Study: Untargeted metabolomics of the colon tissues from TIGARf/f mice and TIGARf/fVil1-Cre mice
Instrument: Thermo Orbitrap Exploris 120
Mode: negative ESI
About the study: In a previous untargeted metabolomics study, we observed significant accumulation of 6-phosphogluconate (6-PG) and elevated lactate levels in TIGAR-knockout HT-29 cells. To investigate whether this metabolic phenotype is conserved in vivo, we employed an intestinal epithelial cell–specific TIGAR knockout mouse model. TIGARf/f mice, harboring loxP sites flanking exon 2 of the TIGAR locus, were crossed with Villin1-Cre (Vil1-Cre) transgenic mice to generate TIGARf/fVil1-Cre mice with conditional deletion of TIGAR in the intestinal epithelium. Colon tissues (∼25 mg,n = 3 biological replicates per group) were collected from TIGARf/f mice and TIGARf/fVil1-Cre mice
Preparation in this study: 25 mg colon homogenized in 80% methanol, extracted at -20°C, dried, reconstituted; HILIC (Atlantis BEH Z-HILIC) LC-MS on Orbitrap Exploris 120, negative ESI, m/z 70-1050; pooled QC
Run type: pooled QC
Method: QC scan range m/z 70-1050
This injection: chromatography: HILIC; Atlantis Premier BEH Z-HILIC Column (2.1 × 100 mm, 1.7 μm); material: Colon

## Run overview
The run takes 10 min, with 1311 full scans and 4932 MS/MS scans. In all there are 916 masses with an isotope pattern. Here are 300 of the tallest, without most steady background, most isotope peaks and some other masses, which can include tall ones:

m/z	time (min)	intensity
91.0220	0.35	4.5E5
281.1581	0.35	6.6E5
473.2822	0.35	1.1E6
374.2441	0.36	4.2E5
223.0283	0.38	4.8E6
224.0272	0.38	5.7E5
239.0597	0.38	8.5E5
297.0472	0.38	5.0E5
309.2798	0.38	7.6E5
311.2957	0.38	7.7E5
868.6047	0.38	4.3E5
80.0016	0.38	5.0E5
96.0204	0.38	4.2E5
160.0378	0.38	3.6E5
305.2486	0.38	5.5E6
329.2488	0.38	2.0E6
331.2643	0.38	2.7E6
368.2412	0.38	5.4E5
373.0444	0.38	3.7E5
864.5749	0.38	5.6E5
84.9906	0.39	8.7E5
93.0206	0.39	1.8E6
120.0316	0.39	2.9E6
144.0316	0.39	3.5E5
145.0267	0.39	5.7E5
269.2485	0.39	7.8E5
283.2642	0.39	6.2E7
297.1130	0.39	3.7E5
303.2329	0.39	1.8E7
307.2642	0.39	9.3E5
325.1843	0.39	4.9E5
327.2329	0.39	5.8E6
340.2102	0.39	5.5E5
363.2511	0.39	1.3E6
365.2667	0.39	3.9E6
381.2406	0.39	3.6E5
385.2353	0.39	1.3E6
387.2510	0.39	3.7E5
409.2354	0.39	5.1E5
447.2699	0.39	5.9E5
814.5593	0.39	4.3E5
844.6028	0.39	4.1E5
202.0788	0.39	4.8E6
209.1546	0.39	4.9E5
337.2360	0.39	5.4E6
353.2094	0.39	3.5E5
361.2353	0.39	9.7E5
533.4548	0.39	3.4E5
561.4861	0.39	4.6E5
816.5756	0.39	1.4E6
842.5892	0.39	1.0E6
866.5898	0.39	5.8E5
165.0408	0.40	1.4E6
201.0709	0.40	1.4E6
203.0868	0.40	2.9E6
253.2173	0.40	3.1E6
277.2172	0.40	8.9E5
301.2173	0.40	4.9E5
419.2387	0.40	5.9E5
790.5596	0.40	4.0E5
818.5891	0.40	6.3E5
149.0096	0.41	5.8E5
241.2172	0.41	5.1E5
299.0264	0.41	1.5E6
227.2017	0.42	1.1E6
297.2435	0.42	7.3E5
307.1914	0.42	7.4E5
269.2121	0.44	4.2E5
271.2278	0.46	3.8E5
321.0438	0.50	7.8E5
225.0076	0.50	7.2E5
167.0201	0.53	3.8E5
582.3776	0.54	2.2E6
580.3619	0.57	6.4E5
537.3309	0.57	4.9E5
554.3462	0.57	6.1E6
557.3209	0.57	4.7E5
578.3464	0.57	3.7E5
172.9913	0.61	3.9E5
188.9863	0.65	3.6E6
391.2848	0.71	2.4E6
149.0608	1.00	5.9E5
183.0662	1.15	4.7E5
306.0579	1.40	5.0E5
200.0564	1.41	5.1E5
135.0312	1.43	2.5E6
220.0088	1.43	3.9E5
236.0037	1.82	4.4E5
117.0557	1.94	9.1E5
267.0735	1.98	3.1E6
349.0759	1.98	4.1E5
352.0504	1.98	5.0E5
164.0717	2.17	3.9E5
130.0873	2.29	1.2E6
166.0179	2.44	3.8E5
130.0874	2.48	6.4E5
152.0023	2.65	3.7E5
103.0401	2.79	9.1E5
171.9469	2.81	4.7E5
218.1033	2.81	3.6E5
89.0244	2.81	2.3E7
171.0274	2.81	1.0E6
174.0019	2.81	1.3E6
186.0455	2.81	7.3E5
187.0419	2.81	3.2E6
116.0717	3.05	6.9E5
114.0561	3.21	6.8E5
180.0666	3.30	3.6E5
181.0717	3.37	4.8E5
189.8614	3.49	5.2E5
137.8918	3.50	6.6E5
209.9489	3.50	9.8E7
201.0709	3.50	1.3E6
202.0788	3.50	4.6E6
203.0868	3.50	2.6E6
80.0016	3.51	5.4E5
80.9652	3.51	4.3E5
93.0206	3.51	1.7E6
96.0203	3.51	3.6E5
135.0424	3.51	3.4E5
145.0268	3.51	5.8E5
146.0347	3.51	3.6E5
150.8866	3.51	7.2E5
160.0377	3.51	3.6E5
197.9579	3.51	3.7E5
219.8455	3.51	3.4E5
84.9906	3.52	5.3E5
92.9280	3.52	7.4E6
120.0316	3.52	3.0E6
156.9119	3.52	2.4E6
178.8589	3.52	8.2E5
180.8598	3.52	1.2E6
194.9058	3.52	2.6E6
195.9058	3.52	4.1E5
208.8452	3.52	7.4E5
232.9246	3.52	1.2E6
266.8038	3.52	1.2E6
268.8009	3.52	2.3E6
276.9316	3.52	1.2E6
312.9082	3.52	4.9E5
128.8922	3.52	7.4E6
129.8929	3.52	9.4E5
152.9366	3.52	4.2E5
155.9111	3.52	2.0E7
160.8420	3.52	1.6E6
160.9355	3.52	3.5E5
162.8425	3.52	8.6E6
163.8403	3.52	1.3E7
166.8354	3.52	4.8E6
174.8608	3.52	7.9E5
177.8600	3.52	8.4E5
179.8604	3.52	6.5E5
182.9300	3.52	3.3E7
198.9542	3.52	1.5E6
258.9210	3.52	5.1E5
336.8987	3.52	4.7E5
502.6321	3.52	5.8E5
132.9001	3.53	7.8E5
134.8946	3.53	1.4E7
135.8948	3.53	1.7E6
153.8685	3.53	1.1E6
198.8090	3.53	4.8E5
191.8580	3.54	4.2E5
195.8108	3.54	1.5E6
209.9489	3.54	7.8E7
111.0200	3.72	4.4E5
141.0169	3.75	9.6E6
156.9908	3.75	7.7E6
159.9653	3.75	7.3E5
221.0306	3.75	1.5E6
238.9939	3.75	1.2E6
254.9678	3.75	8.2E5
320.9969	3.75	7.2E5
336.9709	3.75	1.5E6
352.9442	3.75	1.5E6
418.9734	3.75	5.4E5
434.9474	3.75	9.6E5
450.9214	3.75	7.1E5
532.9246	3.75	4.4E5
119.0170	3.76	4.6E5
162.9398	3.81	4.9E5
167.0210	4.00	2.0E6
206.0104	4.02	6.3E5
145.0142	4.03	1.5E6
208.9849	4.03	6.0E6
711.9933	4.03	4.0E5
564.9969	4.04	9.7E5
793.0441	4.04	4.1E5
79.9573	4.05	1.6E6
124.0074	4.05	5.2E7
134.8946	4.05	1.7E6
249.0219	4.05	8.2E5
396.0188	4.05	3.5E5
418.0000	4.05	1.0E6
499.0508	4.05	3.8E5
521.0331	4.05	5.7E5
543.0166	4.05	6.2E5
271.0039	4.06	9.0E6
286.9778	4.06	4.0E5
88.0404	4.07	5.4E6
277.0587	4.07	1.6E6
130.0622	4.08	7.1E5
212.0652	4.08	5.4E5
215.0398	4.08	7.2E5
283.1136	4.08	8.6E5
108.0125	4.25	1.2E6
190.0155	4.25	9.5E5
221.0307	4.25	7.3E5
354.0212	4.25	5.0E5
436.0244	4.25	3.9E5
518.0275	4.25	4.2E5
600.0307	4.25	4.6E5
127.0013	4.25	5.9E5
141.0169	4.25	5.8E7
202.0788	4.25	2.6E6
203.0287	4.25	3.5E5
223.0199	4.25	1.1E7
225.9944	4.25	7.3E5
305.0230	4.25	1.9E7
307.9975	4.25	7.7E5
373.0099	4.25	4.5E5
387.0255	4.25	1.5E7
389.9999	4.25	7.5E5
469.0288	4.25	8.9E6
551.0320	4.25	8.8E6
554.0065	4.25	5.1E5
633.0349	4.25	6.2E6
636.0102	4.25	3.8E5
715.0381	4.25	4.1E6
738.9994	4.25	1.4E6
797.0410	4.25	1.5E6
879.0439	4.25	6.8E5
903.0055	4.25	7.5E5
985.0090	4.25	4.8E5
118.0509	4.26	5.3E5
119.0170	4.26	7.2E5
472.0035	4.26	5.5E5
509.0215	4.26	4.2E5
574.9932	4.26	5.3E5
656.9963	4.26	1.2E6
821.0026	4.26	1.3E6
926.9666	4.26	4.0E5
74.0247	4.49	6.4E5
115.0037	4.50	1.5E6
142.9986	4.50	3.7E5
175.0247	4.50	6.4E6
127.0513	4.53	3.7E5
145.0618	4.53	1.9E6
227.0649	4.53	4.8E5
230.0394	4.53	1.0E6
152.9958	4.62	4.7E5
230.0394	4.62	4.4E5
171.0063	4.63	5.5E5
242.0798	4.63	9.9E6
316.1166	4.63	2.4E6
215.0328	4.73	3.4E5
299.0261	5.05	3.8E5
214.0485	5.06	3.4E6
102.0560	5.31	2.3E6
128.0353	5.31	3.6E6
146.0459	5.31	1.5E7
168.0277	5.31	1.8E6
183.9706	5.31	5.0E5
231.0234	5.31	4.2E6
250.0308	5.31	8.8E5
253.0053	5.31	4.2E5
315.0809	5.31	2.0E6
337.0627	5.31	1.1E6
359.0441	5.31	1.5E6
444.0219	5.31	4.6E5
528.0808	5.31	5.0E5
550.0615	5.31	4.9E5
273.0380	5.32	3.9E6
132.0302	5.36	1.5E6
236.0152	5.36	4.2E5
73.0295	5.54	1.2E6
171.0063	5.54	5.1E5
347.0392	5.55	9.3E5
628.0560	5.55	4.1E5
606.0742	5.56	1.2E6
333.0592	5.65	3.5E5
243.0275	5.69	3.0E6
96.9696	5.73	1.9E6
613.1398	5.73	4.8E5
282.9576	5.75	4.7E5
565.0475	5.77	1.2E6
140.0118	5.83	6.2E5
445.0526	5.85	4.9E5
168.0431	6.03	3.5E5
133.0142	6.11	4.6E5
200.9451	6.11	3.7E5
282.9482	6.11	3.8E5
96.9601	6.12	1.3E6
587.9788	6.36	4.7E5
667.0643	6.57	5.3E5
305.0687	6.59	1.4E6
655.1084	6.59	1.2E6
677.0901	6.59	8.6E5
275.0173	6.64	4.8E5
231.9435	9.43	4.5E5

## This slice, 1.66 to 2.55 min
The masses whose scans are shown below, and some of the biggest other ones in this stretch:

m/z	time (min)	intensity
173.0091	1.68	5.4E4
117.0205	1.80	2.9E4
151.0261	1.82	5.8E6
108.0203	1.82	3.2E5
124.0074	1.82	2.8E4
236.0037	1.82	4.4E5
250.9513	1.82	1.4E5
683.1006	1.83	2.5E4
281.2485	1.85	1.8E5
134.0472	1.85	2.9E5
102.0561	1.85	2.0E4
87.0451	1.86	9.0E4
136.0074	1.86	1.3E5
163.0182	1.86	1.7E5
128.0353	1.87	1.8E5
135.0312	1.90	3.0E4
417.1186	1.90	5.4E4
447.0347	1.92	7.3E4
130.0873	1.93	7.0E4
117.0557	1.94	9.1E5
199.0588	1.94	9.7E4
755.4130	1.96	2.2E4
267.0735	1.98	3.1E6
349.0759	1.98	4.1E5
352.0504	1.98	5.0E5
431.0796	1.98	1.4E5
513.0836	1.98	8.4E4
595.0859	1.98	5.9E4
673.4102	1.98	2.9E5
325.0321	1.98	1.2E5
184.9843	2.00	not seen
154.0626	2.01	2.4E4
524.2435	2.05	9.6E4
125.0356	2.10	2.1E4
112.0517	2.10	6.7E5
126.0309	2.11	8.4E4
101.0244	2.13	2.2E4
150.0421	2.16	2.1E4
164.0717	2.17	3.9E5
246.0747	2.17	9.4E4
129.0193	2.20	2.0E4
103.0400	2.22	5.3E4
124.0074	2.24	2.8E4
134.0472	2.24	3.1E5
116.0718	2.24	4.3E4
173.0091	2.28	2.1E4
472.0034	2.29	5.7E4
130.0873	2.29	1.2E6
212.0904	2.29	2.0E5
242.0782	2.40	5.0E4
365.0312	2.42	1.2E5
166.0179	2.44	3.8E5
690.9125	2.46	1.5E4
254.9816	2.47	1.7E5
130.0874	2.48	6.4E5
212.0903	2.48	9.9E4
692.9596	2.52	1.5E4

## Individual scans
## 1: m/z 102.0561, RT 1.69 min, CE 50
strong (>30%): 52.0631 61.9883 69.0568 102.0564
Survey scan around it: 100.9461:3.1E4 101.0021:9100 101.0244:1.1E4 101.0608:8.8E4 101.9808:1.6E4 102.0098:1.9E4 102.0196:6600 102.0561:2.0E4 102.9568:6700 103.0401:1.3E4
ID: Tentative composition C4H8NO2-. Much of the strong signal is not assigned to this ion. The spectrum may be mixed.

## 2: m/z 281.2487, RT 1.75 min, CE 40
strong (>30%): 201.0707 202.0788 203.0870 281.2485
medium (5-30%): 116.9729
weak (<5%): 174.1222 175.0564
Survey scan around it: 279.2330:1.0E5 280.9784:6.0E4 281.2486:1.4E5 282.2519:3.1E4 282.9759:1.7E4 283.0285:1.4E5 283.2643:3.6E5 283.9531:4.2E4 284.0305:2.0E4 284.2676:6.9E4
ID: Ion formula C18H33O2-; adduct and structure open. Much of the strong signal is not assigned to this ion.

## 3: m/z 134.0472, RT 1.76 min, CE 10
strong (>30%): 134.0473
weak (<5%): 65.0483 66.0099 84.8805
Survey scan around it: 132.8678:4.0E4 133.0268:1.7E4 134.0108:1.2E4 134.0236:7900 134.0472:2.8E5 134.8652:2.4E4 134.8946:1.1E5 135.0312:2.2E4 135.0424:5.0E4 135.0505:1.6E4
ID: Ion formula C5H4N5-; adduct and structure open.

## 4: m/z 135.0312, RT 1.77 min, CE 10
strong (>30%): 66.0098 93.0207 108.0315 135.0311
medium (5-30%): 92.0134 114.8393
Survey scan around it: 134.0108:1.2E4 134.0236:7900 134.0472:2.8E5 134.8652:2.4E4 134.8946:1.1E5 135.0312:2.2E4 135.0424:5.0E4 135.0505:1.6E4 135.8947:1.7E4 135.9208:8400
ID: Ion formula C5H3N4O-; adduct and structure open. The spectrum may be mixed.

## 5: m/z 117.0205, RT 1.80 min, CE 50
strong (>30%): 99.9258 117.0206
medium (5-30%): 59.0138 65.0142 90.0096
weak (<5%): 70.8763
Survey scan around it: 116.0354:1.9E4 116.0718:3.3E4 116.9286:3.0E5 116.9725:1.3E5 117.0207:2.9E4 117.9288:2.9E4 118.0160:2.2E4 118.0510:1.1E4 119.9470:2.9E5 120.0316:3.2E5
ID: Likely inorganic or metal-containing ion. A better scan would help confirm this. The spectrum may be mixed.

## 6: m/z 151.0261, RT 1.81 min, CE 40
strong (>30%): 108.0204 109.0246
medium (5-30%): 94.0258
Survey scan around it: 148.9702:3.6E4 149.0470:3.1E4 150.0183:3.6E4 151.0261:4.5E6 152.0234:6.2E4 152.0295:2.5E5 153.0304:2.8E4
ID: Ion C5H3N4O2-, likely [M-H]- of C5H4N4O2; structure open. Much of the strong signal is not assigned to this ion.

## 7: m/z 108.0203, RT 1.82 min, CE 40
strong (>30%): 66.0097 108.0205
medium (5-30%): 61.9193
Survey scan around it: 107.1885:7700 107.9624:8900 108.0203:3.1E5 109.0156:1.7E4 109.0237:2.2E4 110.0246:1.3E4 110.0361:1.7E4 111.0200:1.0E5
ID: Appears at about the same time as scan 6, whose fragments include this mass, so it may be a piece formed before the scan. Going by this scan only: Ion formula C4H2N3O-; adduct and structure open. Possibly formed in the source.

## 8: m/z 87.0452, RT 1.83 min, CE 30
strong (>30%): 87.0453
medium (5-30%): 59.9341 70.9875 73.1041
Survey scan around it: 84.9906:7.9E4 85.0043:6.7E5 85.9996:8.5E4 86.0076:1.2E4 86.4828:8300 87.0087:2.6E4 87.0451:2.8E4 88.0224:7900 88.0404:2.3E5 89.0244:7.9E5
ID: Tentative composition C4H7O2-. The spectrum may be mixed.

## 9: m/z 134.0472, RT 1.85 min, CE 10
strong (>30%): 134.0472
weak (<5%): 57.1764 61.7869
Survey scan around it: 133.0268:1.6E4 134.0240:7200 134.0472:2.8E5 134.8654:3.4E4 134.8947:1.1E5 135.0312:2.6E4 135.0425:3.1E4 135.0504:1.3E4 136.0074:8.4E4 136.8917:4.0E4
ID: Ion formula C5H4N5-; adduct and structure open. A better scan would help confirm this.

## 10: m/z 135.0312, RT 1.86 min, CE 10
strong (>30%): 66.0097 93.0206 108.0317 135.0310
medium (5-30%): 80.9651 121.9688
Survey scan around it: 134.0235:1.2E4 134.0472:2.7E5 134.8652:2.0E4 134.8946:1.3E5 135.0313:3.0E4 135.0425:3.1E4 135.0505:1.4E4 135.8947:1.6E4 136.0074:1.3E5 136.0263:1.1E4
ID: Ion formula C5H3N4O-; adduct and structure open. The spectrum may be mixed.

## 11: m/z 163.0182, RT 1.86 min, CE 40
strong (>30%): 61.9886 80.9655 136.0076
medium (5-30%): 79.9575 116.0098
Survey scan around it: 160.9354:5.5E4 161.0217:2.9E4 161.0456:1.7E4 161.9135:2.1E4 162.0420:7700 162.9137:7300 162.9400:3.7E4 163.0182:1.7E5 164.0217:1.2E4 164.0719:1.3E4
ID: Ion formula C4H7N2O3S-; adduct and structure open.
Annotated peaks: 136.0076: C3H6NO3S-; 80.9655: HO3S-

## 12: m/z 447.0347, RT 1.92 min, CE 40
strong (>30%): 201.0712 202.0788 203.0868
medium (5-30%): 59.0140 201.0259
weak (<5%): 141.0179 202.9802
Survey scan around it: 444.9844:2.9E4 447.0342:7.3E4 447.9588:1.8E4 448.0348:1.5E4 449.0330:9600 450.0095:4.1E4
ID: By mass alone: 59.0140 C2H3O2-. Ranked ion formulas (unconfirmed): C17H12N4O9P-, score 0.46. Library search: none.

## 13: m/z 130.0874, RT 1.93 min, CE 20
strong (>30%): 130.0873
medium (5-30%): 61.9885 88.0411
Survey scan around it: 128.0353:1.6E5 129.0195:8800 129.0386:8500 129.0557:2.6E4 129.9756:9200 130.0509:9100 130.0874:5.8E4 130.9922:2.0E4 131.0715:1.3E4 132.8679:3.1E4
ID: Tentative composition C6H12NO2-. A better scan would help confirm this.

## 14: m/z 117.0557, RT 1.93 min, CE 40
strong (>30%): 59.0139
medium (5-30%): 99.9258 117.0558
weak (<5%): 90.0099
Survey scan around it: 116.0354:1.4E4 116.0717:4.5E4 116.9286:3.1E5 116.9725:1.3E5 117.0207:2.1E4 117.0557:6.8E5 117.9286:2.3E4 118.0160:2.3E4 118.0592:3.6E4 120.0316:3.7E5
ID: Ion formula C5H9O3-; adduct and structure open.
Annotated peaks: 117.0558: precursor; 59.0139: C2H3O2-

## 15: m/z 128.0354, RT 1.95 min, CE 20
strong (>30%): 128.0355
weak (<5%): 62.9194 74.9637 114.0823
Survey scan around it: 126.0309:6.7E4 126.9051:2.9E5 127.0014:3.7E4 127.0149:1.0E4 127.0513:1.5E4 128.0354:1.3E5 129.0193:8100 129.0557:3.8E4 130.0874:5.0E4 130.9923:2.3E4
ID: Tentative composition C5H6NO3-.

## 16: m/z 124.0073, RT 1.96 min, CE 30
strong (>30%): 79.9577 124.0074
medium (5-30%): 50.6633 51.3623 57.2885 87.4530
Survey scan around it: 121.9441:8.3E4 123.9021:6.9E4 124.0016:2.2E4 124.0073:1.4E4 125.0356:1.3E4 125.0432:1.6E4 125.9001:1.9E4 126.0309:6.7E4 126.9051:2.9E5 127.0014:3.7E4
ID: Ion formula C2H6NO3S-; adduct and structure open. A better scan would help confirm this. The spectrum may be mixed.

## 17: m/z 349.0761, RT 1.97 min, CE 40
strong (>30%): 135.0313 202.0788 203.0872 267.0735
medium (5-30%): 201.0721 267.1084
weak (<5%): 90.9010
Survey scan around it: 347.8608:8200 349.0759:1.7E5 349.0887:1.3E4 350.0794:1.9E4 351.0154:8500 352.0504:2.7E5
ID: By mass alone: 135.0313 C5H3N4O-. Ranked ion formulas (unconfirmed): C18H13N4O2S-, score 0.27. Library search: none.

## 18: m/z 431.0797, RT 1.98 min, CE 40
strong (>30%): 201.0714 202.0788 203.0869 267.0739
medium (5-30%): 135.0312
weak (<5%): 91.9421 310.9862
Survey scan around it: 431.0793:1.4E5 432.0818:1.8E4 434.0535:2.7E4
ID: By mass alone: 135.0312 C5H3N4O-. Ranked ion formulas (unconfirmed): C20H14F3N4O2S-, score 0.25; C15H20N4O7PS-, score 0.10. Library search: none.

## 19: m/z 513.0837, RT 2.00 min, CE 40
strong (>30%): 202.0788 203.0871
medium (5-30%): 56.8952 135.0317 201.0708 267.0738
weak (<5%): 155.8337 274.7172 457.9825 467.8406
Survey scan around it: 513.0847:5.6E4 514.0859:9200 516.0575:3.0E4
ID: Likely copper adduct ion: CuC17H28N3O9S-.

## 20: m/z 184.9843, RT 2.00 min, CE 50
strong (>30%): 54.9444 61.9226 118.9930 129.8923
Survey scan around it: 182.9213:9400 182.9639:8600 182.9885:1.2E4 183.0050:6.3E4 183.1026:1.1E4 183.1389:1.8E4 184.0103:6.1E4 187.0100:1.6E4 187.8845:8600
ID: Likely inorganic or metal-containing ion.

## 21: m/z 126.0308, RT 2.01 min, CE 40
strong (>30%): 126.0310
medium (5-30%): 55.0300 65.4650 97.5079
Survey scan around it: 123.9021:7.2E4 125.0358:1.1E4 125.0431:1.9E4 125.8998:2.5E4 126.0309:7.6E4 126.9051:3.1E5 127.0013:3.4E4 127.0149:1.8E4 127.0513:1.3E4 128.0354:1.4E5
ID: Ion formula C4H4N3O2-; adduct and structure open. A better scan would help confirm this.

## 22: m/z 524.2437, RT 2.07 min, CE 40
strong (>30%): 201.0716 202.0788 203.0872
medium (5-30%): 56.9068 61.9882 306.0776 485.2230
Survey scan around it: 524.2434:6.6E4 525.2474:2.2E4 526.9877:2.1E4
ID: Ranked ion formulas (unconfirmed): C33H34NO5-, score 0.79; C25H38N3O7S-, score 0.13. Top candidate: [M-H]- of C33H35NO5. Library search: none.

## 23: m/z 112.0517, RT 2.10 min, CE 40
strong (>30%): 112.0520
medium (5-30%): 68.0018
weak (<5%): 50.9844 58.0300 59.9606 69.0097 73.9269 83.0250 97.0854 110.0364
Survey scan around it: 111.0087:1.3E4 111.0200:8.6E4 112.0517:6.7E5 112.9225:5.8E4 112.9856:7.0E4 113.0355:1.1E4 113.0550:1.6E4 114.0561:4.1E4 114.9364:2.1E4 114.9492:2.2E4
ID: Ion C4H6N3O-, likely [M-H]- of C4H7N3O; structure open.
Annotated peaks: 112.0520: precursor; 83.0250: C3H3N2O-; 69.0097: C2HN2O-; 68.0018: C2N2O-•; 58.0300: C2H4NO-
Structure candidates for C4H7N3O [M-H]-, most likely first: 0.16 Creatinine, CN1CC(=O)NC1=N; 0.16 3-cyano-1,1-dimethylurea, CN(C)C(=O)NC#N; 0.68 something else

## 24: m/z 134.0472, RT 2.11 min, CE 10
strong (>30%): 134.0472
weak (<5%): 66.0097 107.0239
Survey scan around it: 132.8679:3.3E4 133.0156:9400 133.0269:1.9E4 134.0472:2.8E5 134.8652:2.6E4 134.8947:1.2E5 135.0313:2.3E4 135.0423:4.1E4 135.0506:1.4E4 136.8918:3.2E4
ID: Ion formula C5H4N5-; adduct and structure open.

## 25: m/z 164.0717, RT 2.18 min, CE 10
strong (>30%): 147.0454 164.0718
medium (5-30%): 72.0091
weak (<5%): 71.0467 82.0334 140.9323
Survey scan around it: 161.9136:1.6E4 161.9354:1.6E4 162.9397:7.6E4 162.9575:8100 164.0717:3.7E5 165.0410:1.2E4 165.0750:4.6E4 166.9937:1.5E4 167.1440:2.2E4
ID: Ion formula C9H10NO2-; adduct and structure open.
Annotated peaks: 164.0718: precursor; 147.0454: C9H7O2-; 72.0091: C2H2NO2-

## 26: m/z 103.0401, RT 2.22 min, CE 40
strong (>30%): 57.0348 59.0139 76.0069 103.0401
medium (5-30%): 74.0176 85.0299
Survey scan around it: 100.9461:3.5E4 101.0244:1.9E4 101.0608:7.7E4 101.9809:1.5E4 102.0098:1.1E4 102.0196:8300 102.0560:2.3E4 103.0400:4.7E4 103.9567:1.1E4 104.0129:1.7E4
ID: Ion formula C4H7O3-; adduct and structure open.
Annotated peaks: 103.0401: precursor; 85.0299: C4H5O2-; 59.0139: C2H3O2-; 57.0348: C3H5O-

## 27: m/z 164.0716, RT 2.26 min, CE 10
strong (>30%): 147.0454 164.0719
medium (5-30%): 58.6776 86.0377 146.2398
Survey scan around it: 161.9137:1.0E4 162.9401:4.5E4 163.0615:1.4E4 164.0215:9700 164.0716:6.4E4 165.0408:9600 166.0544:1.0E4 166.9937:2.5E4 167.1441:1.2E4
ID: Ion C9H10NO2-, likely [M-H]- of C9H11NO2; structure open. A better scan would help confirm this.
Annotated peaks: 164.0719: precursor; 147.0454: C9H7O2-
Structure candidates for C9H11NO2 [M-H]-, most likely first: 0.39 Phenylalanine, NC(Cc1ccccc1)C(=O)O; 0.61 something else

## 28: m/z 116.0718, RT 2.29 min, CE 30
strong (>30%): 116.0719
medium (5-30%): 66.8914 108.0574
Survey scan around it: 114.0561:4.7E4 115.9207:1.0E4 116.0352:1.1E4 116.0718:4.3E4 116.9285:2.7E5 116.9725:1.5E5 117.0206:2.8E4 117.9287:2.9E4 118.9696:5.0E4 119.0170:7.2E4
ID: Tentative composition C5H10NO2-. A better scan would help confirm this.

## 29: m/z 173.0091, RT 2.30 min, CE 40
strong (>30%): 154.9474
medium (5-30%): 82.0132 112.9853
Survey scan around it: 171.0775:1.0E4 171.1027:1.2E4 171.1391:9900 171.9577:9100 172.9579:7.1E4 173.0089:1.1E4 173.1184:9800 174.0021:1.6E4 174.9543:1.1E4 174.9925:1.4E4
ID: Ion formula C6H5O6-; adduct and structure open. Much of the strong signal is not assigned to this ion. The spectrum may be mixed.

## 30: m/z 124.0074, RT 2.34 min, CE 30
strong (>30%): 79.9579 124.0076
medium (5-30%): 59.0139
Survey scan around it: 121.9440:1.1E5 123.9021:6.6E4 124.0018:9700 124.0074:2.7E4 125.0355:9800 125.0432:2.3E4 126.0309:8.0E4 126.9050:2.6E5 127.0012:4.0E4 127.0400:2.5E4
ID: Ion C2H6NO3S-, likely [M-H]- of C2H7NO3S; structure open.
Annotated peaks: 124.0076: precursor; 59.0139: C2H3O2-
Structure candidates for C2H7NO3S [M-H]-, most likely first: 0.13 Taurine, NCCS(=O)(=O)O; 0.07 dimethylsulfamic acid, CN(C)S(=O)(=O)O; 0.80 something else

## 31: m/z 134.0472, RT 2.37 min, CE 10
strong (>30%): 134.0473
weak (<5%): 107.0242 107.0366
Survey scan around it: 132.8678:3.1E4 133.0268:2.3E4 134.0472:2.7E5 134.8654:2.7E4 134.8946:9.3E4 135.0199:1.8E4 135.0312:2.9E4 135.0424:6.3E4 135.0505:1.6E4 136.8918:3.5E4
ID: Ion formula C5H4N5-; adduct and structure open.
Annotated peaks: 134.0473: precursor; 107.0366: C4H3N4-

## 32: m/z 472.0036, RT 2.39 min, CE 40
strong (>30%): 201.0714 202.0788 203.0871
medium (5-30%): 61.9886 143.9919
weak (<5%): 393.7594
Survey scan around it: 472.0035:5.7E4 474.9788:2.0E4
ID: Likely copper adduct ion: CuC14H16N3O10Na-.

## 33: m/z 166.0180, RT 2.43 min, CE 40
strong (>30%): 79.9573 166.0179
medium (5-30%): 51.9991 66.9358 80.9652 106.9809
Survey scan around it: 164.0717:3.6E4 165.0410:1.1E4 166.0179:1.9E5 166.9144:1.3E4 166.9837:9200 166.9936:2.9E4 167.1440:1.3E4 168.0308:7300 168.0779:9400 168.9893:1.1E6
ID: Likely N-Acetyltaurine, CC(=O)NCCS(=O)(=O)O (C4H9NO4S, [M-H]-).
Annotated peaks: 166.0179: precursor; 106.9809: C2H3O3S-; 80.9652: HO3S-
Structure candidates for C4H9NO4S [M-H]-, most likely first: 0.78 N-Acetyltaurine, CC(=O)NCCS(=O)(=O)O; 0.03 2-(2-oxoethylamino)ethanesulfonic acid, O=CCNCCS(=O)(=O)O; 0.19 something else

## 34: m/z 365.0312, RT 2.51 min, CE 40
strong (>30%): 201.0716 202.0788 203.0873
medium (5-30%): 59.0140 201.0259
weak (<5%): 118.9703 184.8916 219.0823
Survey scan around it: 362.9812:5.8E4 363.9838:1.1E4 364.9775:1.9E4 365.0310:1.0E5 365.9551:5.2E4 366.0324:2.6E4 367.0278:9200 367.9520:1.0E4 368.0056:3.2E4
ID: By mass alone: 59.0140 C2H3O2-. Ranked ion formulas (unconfirmed): C20H13O3S2-, score 0.28. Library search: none.

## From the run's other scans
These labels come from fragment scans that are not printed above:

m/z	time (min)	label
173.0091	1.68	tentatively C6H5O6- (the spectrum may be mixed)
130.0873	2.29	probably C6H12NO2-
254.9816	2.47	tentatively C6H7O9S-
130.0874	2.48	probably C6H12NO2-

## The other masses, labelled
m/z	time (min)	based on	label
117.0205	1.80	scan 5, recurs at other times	probably an inorganic or metal-containing ion (perhaps background, or a peak's tail)
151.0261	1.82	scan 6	probably C5H4N4O2 [M-H]- (the spectrum may be mixed)
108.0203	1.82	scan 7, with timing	C4H2N3O-, probably an in-source fragment of the molecule that gives 151.0261 (C5H4N4O2)
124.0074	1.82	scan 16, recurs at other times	probably C2H6NO3S- (the spectrum may be mixed) (perhaps background, or a peak's tail)
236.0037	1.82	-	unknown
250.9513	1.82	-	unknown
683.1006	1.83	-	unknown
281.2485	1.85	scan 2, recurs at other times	probably C18H33O2- (the spectrum may be mixed) (perhaps background, or a peak's tail)
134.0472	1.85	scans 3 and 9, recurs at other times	probably C5H4N5- (perhaps background, or a peak's tail)
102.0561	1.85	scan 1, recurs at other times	tentatively C4H8NO2- (the spectrum may be mixed) (perhaps background, or a peak's tail)
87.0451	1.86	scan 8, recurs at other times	tentatively C4H7O2- (the spectrum may be mixed) (perhaps background, or a peak's tail)
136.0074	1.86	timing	probably an in-source fragment of the molecule that gives 163.0182 (C4H7N2O3S-)
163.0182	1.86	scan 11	C4H7N2O3S-
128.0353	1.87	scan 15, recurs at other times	tentatively C5H6NO3- (perhaps background, or a peak's tail)
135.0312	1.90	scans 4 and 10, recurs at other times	C5H3N4O- (the spectrum may be mixed) (perhaps background, or a peak's tail)
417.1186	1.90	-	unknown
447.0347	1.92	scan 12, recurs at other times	unknown (perhaps background, or a peak's tail)
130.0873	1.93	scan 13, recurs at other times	tentatively C6H12NO2- (perhaps background, or a peak's tail)
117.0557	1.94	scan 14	C5H9O3-
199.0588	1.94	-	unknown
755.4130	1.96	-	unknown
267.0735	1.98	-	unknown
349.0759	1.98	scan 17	unknown
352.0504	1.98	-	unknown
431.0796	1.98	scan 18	unknown
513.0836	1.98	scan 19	probably a copper adduct ion
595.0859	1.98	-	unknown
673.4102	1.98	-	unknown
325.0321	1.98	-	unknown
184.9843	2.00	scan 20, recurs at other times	probably an inorganic or metal-containing ion (not in the survey scan, so doubtful) (perhaps background, or a peak's tail)
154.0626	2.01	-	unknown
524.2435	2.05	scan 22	unknown
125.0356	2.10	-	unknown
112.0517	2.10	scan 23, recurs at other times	probably C4H7N3O [M-H]- (perhaps background, or a peak's tail)
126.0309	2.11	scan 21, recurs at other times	probably C4H4N3O2- (perhaps background, or a peak's tail)
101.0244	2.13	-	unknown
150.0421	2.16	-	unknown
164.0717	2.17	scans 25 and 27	probably C9H11NO2 [M-H]-
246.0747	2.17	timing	probably [M-H+CH3COONa]- of the molecule that gives 164.0717 (C9H11NO2)
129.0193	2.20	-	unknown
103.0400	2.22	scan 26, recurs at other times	C4H7O3- (perhaps background, or a peak's tail)
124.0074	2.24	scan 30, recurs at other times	probably C2H7NO3S [M-H]- (perhaps background, or a peak's tail)
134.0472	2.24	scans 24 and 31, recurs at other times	C5H4N5- (perhaps background, or a peak's tail)
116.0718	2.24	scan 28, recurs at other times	tentatively C5H10NO2- (perhaps background, or a peak's tail)
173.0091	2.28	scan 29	probably C6H5O6- (the spectrum may be mixed)
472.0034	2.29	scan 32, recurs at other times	probably a copper adduct ion (perhaps background, or a peak's tail)
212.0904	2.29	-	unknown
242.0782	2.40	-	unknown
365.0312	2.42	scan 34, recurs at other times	unknown (perhaps background, or a peak's tail)
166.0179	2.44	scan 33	likely N-Acetyltaurine, C4H9NO4S [M-H]-
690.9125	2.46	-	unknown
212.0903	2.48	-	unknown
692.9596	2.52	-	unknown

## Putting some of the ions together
- At 1.82 min, 2 masses probably come from one molecule, C5H4N4O2: 151.0261 [M-H]- and 108.0203 fragment.
- At 2.17 min, 2 masses probably come from one molecule, C9H11NO2: 164.0717 [M-H]- and 246.0747 [M-H+CH3COONa]-.